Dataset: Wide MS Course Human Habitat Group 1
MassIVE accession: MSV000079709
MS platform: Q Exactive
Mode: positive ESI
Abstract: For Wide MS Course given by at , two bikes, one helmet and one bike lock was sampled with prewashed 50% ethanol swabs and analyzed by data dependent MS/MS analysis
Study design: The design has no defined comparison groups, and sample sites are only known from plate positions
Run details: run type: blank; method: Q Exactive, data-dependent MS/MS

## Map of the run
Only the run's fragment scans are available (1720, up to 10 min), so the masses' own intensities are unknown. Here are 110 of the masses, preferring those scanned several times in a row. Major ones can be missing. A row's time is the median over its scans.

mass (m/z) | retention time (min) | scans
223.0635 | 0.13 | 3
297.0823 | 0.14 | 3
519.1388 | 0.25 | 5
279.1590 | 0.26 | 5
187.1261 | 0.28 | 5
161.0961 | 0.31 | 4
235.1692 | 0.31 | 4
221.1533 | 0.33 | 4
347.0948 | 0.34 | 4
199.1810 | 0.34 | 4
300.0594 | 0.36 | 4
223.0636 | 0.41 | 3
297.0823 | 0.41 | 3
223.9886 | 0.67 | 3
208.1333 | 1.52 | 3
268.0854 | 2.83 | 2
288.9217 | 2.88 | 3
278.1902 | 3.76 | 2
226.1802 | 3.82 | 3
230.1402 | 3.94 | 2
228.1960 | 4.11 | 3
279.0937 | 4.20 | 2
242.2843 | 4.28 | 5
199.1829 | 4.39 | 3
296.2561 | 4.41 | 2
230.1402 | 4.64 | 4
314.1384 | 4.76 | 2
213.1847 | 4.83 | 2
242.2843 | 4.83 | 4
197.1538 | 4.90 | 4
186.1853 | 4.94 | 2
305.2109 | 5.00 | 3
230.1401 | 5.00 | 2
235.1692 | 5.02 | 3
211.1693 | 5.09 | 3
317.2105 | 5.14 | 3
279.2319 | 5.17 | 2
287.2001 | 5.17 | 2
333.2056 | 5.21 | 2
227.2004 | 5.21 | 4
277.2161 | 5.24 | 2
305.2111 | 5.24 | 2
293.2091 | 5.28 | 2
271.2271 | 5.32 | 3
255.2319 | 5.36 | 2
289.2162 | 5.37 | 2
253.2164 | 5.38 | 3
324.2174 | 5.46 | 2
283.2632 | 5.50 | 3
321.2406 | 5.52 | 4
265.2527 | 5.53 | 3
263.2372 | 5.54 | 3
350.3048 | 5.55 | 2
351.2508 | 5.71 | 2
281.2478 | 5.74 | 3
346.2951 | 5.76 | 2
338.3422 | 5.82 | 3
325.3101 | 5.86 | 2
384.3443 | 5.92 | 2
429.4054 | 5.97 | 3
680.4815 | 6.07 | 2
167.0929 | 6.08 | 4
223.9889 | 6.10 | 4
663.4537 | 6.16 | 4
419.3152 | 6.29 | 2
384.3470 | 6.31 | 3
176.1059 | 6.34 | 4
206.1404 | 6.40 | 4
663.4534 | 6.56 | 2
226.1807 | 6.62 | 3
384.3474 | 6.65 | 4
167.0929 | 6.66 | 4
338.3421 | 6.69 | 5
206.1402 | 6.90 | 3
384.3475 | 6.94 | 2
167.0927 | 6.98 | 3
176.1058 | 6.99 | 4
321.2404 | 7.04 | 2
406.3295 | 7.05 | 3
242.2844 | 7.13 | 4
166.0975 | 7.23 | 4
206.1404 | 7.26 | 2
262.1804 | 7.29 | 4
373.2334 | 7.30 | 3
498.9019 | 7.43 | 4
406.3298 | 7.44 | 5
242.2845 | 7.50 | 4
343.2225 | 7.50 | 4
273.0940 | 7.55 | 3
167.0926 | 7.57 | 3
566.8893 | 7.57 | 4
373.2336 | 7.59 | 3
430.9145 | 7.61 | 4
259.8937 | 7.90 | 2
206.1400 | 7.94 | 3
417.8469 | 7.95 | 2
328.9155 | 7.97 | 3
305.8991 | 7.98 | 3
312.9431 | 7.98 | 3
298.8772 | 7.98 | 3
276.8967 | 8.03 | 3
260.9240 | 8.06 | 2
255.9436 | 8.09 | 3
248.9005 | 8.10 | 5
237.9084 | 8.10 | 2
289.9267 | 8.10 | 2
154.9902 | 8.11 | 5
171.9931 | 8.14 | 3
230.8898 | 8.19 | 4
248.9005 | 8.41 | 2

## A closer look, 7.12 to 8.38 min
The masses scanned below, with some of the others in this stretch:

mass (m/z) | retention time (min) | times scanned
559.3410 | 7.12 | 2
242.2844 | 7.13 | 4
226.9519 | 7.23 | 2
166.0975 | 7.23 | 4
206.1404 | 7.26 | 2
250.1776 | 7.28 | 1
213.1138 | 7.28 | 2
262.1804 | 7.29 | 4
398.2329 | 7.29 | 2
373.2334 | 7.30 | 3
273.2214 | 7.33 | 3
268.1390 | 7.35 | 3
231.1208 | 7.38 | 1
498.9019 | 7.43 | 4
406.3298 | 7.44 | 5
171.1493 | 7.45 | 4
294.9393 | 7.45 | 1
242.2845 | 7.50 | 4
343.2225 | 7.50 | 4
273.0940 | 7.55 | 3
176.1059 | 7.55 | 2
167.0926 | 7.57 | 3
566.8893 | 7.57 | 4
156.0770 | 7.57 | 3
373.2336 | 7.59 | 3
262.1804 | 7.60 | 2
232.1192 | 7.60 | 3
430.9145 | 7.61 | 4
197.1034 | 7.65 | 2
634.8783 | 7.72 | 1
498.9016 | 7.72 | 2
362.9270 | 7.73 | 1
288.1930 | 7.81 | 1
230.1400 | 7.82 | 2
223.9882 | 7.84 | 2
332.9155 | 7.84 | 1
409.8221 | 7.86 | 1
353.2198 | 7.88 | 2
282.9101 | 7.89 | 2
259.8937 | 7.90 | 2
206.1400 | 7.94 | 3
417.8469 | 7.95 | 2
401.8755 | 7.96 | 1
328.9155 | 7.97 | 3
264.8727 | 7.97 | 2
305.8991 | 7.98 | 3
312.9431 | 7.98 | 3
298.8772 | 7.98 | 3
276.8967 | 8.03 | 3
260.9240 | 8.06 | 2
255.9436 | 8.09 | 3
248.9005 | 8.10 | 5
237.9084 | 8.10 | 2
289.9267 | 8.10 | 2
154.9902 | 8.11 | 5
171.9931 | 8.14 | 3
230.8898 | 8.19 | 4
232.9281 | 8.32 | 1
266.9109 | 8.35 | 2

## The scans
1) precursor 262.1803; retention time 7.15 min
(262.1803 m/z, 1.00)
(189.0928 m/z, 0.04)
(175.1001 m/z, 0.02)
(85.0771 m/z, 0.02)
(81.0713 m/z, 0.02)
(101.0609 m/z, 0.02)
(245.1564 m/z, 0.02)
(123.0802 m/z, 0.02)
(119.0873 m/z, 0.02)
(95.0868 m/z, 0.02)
Ion formula probably C16H24NO2+.

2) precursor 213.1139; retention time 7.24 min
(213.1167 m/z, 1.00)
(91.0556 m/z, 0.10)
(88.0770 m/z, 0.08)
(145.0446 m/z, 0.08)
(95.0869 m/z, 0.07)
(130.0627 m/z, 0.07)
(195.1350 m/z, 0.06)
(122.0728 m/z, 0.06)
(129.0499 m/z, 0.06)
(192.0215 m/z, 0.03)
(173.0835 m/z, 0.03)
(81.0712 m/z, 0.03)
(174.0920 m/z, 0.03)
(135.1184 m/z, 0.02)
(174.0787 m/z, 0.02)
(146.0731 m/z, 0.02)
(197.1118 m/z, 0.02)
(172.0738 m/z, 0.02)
Losses from the precursor: C5H8O4 to 81.0712.

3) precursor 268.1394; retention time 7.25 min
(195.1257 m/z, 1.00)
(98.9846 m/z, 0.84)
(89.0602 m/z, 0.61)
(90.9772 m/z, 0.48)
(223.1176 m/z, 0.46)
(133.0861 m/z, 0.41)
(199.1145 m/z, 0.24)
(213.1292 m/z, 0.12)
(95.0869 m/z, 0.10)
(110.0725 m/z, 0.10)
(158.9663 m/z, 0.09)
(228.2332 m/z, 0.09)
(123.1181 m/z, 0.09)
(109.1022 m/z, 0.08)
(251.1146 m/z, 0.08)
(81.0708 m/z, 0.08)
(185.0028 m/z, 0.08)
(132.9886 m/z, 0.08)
Ion formula probably C10H22NO7+. This spectrum alone may not be enough to confirm it. Some main peaks are unassigned, so the spectrum may be mixed.

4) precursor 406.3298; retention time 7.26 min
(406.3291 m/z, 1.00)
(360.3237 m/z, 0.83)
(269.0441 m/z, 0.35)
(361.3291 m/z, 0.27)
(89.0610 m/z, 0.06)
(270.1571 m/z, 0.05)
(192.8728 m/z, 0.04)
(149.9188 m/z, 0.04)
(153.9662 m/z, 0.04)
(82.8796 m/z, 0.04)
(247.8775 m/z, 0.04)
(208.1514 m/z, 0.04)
Ion formula probably C23H45NNaO3+. This scan alone may not settle the call. Confidence 0.83.
Annotated peaks:
- 360.3237 = C22H43NNaO+ (loss of CH2O2)
- 406.3291 = C23H45NNaO3+ (precursor)
Candidates for C23H45NO3 [M+Na]+, with the chance of each:
- 0.20 Serinolamide A, CCCCCCCCCCCCCC=CCCC(=O)N(C)C(CO)COC
- 0.80 not listed

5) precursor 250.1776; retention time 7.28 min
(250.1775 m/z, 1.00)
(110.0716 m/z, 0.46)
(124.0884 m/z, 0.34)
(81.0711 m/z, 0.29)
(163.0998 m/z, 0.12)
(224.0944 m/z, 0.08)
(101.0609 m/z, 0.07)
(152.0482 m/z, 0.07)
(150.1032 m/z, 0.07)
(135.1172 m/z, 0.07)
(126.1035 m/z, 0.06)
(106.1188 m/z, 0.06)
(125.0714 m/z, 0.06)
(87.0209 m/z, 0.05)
No annotation.

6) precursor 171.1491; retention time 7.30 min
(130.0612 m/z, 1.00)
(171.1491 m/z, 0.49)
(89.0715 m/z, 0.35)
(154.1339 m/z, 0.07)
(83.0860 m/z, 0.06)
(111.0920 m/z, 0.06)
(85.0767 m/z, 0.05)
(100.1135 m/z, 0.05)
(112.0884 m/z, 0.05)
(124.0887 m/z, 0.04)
Ion formula probably C9H19N2O+. Some main peaks are unassigned, so the spectrum may be mixed.

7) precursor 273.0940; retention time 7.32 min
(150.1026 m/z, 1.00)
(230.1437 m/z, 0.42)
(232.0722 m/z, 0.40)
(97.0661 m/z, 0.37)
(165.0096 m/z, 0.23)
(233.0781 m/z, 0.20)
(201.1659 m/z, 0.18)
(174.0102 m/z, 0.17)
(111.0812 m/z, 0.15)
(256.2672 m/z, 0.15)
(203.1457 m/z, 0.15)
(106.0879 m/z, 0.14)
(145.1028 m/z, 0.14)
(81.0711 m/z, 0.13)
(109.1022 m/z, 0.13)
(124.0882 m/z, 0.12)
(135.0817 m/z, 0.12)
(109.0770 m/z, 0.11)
Low-mass fragments fit 150.1026 C8H12N3+, 111.0812 C7H11O+.

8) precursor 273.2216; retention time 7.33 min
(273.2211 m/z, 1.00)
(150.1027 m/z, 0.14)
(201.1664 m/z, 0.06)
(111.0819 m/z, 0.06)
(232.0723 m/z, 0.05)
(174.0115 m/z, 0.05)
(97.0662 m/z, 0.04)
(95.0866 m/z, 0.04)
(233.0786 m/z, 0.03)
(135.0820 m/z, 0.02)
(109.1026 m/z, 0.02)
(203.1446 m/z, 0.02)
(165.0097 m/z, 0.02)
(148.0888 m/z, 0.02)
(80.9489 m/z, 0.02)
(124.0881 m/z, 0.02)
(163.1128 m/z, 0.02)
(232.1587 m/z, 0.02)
Ion formula probably C19H29O+. This scan alone may not settle the call.

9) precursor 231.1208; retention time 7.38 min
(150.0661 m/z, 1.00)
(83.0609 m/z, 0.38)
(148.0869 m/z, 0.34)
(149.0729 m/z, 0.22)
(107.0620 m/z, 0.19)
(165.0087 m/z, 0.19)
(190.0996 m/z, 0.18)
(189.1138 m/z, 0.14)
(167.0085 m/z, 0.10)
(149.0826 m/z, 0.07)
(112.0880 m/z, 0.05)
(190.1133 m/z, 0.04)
Low-mass fragments fit 149.0826 C7H9N4+, 83.0609 C4H7N2+.

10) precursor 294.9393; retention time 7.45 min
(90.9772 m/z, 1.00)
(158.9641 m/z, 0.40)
Likely salt cluster ion. Confidence 0.80.

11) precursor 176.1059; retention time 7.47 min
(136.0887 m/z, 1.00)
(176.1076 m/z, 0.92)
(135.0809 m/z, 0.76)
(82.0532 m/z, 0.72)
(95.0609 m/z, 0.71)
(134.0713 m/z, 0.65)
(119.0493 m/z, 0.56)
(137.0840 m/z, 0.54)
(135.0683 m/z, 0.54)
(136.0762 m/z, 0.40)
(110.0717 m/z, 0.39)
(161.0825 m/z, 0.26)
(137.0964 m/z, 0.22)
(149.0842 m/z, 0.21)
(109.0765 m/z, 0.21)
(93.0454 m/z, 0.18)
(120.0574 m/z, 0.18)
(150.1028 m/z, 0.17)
Low-mass fragments fit 161.0825 C8H9N4+, 137.0964 C9H13O+, 136.0762 C8H10NO+, 135.0809 C9H11O+, 134.0713 C7H8N3+, 110.0717 C5H8N3+, 109.0765 C6H9N2+. Often a marker: 136.0762 (tyrosine immonium), 110.0717 (histidine immonium); isomers are possible.

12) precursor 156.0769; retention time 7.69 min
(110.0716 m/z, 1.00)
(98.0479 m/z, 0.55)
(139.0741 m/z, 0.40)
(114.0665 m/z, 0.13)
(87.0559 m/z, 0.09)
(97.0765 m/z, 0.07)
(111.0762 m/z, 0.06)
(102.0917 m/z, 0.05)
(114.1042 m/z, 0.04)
Tentatively histidine, NC(Cc1c[nH]cn1)C(=O)O or a related isomer (C6H9N3O2, [M+H]+). Confidence 0.52.
Annotated peaks:
- 87.0559 = C3H7N2O+ (loss of C3H3NO)
- 97.0765 = C5H9N2+ (loss of CHNO2)
- 110.0716 = C5H8N3+ (loss of CH2O2)
- 114.0665 = C4H8N3O+ (loss of C2H2O)
- 139.0741 = C6H9N3O+•
Candidates for C6H9N3O2 [M+H]+, with the chance of each:
- 0.38 histidine, NC(Cc1c[nH]cn1)C(=O)O
- 0.62 not listed

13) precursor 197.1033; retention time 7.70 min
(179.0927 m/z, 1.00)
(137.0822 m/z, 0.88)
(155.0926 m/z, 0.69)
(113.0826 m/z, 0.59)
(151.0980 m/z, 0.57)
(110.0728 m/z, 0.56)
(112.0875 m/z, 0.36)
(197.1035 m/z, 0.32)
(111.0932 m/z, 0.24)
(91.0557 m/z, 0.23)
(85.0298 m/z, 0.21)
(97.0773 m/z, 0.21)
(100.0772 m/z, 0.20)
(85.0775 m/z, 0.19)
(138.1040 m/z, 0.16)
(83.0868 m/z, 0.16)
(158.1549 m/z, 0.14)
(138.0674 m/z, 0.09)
C8H13N4O2+; most likely C8H12N4O2 as [M+H]+. No structure assigned. Confidence 0.87.
Annotated peaks:
- 83.0868 = C6H11+ (loss of C2H2N4O2)
- 97.0773 = C5H9N2+ (loss of C3H4N2O2)
- 112.0875 = C5H10N3+ (loss of C3H3NO2)
- 113.0826 = C4H9N4+ (loss of C4H4O2)
- 137.0822 = C6H9N4+ (loss of C2H4O2)
- 138.0674 = C6H8N3O+ (loss of C2H5NO)
- 138.1040 = C7H12N3+ (loss of CHNO2)
- 151.0980 = C7H11N4+ (loss of CH2O2)
- 155.0926 = C6H11N4O+ (loss of C2H2O)
- 179.0927 = C8H11N4O+ (loss of H2O)
- 197.1035 = C8H13N4O2+ (precursor)

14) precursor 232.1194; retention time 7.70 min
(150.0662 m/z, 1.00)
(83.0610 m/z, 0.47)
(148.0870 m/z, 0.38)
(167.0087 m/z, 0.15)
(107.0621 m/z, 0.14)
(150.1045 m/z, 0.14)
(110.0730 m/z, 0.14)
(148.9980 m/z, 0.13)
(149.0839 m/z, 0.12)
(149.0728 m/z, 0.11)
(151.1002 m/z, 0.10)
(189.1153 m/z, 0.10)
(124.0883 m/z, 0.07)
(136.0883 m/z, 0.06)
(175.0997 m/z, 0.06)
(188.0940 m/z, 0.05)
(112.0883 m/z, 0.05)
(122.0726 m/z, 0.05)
Losses from the precursor: HNCO to 189.1153. Tentative formulas, best first: C11H14N5O+ 0.85. If right, neutral C11H13N5O, [M+H]+. Under C11H14N5O+: assigned ions: 188.0940 C9H10N5+, 150.0662 C7H8N3O+, 148.0870 C8H10N3+, 136.0883 C7H10N3+, 83.0610 C4H7N2+.

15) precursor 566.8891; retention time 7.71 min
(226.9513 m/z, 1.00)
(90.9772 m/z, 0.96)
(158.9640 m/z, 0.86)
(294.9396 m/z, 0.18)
Likely salt cluster ion. Confidence 0.80.

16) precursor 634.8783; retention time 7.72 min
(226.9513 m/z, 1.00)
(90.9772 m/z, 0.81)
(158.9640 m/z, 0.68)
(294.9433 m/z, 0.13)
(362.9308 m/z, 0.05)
Likely salt cluster ion. Confidence 0.80.

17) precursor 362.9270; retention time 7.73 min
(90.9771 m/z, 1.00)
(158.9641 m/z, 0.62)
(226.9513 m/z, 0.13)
Likely salt cluster ion. Confidence 0.94.

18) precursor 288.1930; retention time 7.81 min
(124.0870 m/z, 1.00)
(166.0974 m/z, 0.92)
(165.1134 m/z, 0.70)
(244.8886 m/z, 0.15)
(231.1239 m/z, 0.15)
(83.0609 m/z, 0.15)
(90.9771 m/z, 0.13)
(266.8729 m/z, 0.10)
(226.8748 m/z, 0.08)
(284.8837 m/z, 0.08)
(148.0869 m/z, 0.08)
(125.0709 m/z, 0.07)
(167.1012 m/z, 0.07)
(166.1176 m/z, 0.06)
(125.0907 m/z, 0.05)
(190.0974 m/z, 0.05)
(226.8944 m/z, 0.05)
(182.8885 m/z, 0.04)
Ion formula probably C14H22N7+. Another ion of the same compound would help confirm this. Confidence 0.74.
Annotated peaks:
- 83.0609 = C4H7N2+
- 124.0870 = C6H10N3+ (loss of C8H12N4)
- 148.0869 = C8H10N3+ (loss of C6H12N4)
- 165.1134 = C8H13N4+ (loss of C6H9N3)
- 166.0974 = C6H10N6+•
- 231.1239 = C10H13N7+•

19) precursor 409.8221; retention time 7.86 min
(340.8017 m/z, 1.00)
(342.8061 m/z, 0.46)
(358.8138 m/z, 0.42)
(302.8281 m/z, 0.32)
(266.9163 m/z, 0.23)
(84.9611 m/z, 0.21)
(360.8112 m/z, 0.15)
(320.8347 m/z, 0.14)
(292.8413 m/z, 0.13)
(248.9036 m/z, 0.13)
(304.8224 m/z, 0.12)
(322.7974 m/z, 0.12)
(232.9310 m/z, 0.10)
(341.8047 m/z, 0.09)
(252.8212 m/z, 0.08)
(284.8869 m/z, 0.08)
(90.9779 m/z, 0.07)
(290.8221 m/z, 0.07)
Likely inorganic or metal-containing ion. Confidence 0.80.

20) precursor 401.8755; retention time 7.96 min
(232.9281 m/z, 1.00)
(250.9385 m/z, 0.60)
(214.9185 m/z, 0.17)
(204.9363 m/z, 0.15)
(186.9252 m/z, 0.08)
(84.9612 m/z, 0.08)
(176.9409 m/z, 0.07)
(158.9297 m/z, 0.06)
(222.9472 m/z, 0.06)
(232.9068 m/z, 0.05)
Likely inorganic or metal-containing ion. Confidence 0.80.

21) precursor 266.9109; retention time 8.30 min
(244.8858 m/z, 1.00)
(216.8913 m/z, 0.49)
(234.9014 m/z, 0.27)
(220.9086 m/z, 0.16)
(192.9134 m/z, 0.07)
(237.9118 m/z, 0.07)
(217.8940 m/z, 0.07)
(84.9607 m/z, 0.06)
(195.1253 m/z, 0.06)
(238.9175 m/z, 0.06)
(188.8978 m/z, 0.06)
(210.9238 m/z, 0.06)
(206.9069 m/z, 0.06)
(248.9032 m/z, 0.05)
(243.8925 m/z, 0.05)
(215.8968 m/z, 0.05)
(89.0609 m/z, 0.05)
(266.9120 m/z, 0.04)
Likely inorganic or metal-containing ion. Confidence 0.80.

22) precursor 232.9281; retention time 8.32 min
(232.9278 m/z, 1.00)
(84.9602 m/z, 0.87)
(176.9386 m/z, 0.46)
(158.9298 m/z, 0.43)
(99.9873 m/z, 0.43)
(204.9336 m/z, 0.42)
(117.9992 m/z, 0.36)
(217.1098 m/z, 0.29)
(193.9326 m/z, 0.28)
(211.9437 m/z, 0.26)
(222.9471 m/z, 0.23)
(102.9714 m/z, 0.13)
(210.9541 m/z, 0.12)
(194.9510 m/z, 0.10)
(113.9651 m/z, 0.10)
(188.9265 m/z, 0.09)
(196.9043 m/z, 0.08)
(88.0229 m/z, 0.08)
Likely inorganic or metal-containing ion. Confidence 0.80.

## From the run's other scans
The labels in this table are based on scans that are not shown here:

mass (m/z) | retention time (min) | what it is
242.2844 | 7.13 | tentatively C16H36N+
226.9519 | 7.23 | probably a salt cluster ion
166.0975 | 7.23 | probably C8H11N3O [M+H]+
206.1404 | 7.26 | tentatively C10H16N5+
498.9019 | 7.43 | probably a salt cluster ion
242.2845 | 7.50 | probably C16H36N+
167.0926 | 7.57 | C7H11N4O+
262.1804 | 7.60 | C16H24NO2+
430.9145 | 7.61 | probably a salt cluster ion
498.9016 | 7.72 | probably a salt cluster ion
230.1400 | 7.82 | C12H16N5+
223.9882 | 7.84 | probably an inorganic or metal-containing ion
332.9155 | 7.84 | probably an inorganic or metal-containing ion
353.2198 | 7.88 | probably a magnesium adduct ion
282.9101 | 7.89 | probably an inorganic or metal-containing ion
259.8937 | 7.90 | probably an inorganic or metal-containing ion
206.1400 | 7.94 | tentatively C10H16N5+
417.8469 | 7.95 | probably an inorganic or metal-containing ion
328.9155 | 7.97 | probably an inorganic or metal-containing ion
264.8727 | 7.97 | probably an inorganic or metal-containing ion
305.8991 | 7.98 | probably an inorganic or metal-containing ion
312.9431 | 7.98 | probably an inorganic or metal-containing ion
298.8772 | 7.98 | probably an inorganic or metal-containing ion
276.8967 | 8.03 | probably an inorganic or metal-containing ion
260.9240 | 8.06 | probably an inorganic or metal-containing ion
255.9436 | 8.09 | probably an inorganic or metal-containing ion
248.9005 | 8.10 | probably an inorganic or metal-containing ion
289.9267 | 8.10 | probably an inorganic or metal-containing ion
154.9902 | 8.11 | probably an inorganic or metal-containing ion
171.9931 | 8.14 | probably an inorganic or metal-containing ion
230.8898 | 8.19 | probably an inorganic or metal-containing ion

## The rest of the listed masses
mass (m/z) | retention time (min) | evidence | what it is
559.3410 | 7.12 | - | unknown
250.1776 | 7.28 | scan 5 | unknown
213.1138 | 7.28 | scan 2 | unknown
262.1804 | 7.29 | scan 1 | tentatively C16H24NO2+
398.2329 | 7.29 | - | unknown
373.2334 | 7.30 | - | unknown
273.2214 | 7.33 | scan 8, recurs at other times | tentatively C19H29O+ (perhaps background, or a peak's tail)
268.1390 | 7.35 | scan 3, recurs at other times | tentatively C10H22NO7+ (the spectrum may be mixed) (perhaps background, or a peak's tail)
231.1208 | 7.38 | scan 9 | unknown
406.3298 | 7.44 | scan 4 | tentatively C23H45NNaO3+
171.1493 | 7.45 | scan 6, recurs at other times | tentatively C9H19N2O+ (the spectrum may be mixed) (perhaps background, or a peak's tail)
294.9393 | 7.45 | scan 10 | probably a salt cluster ion
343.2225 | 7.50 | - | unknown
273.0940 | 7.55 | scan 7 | unknown
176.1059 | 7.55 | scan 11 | unknown
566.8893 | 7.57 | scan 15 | probably a salt cluster ion
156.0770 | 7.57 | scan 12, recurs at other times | tentatively histidine or an isomer, C6H9N3O2 [M+H]+ (perhaps background, or a peak's tail)
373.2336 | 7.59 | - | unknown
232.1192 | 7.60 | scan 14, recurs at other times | unknown (perhaps background, or a peak's tail)
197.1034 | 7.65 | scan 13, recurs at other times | probably C8H12N4O2 [M+H]+ (perhaps background, or a peak's tail)
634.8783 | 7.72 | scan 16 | probably a salt cluster ion
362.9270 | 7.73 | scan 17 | probably a salt cluster ion
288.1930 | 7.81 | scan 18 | tentatively C14H22N7+
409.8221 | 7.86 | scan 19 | probably an inorganic or metal-containing ion
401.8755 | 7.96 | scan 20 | probably an inorganic or metal-containing ion
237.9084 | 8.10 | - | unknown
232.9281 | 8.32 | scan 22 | probably an inorganic or metal-containing ion
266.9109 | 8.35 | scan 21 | probably an inorganic or metal-containing ion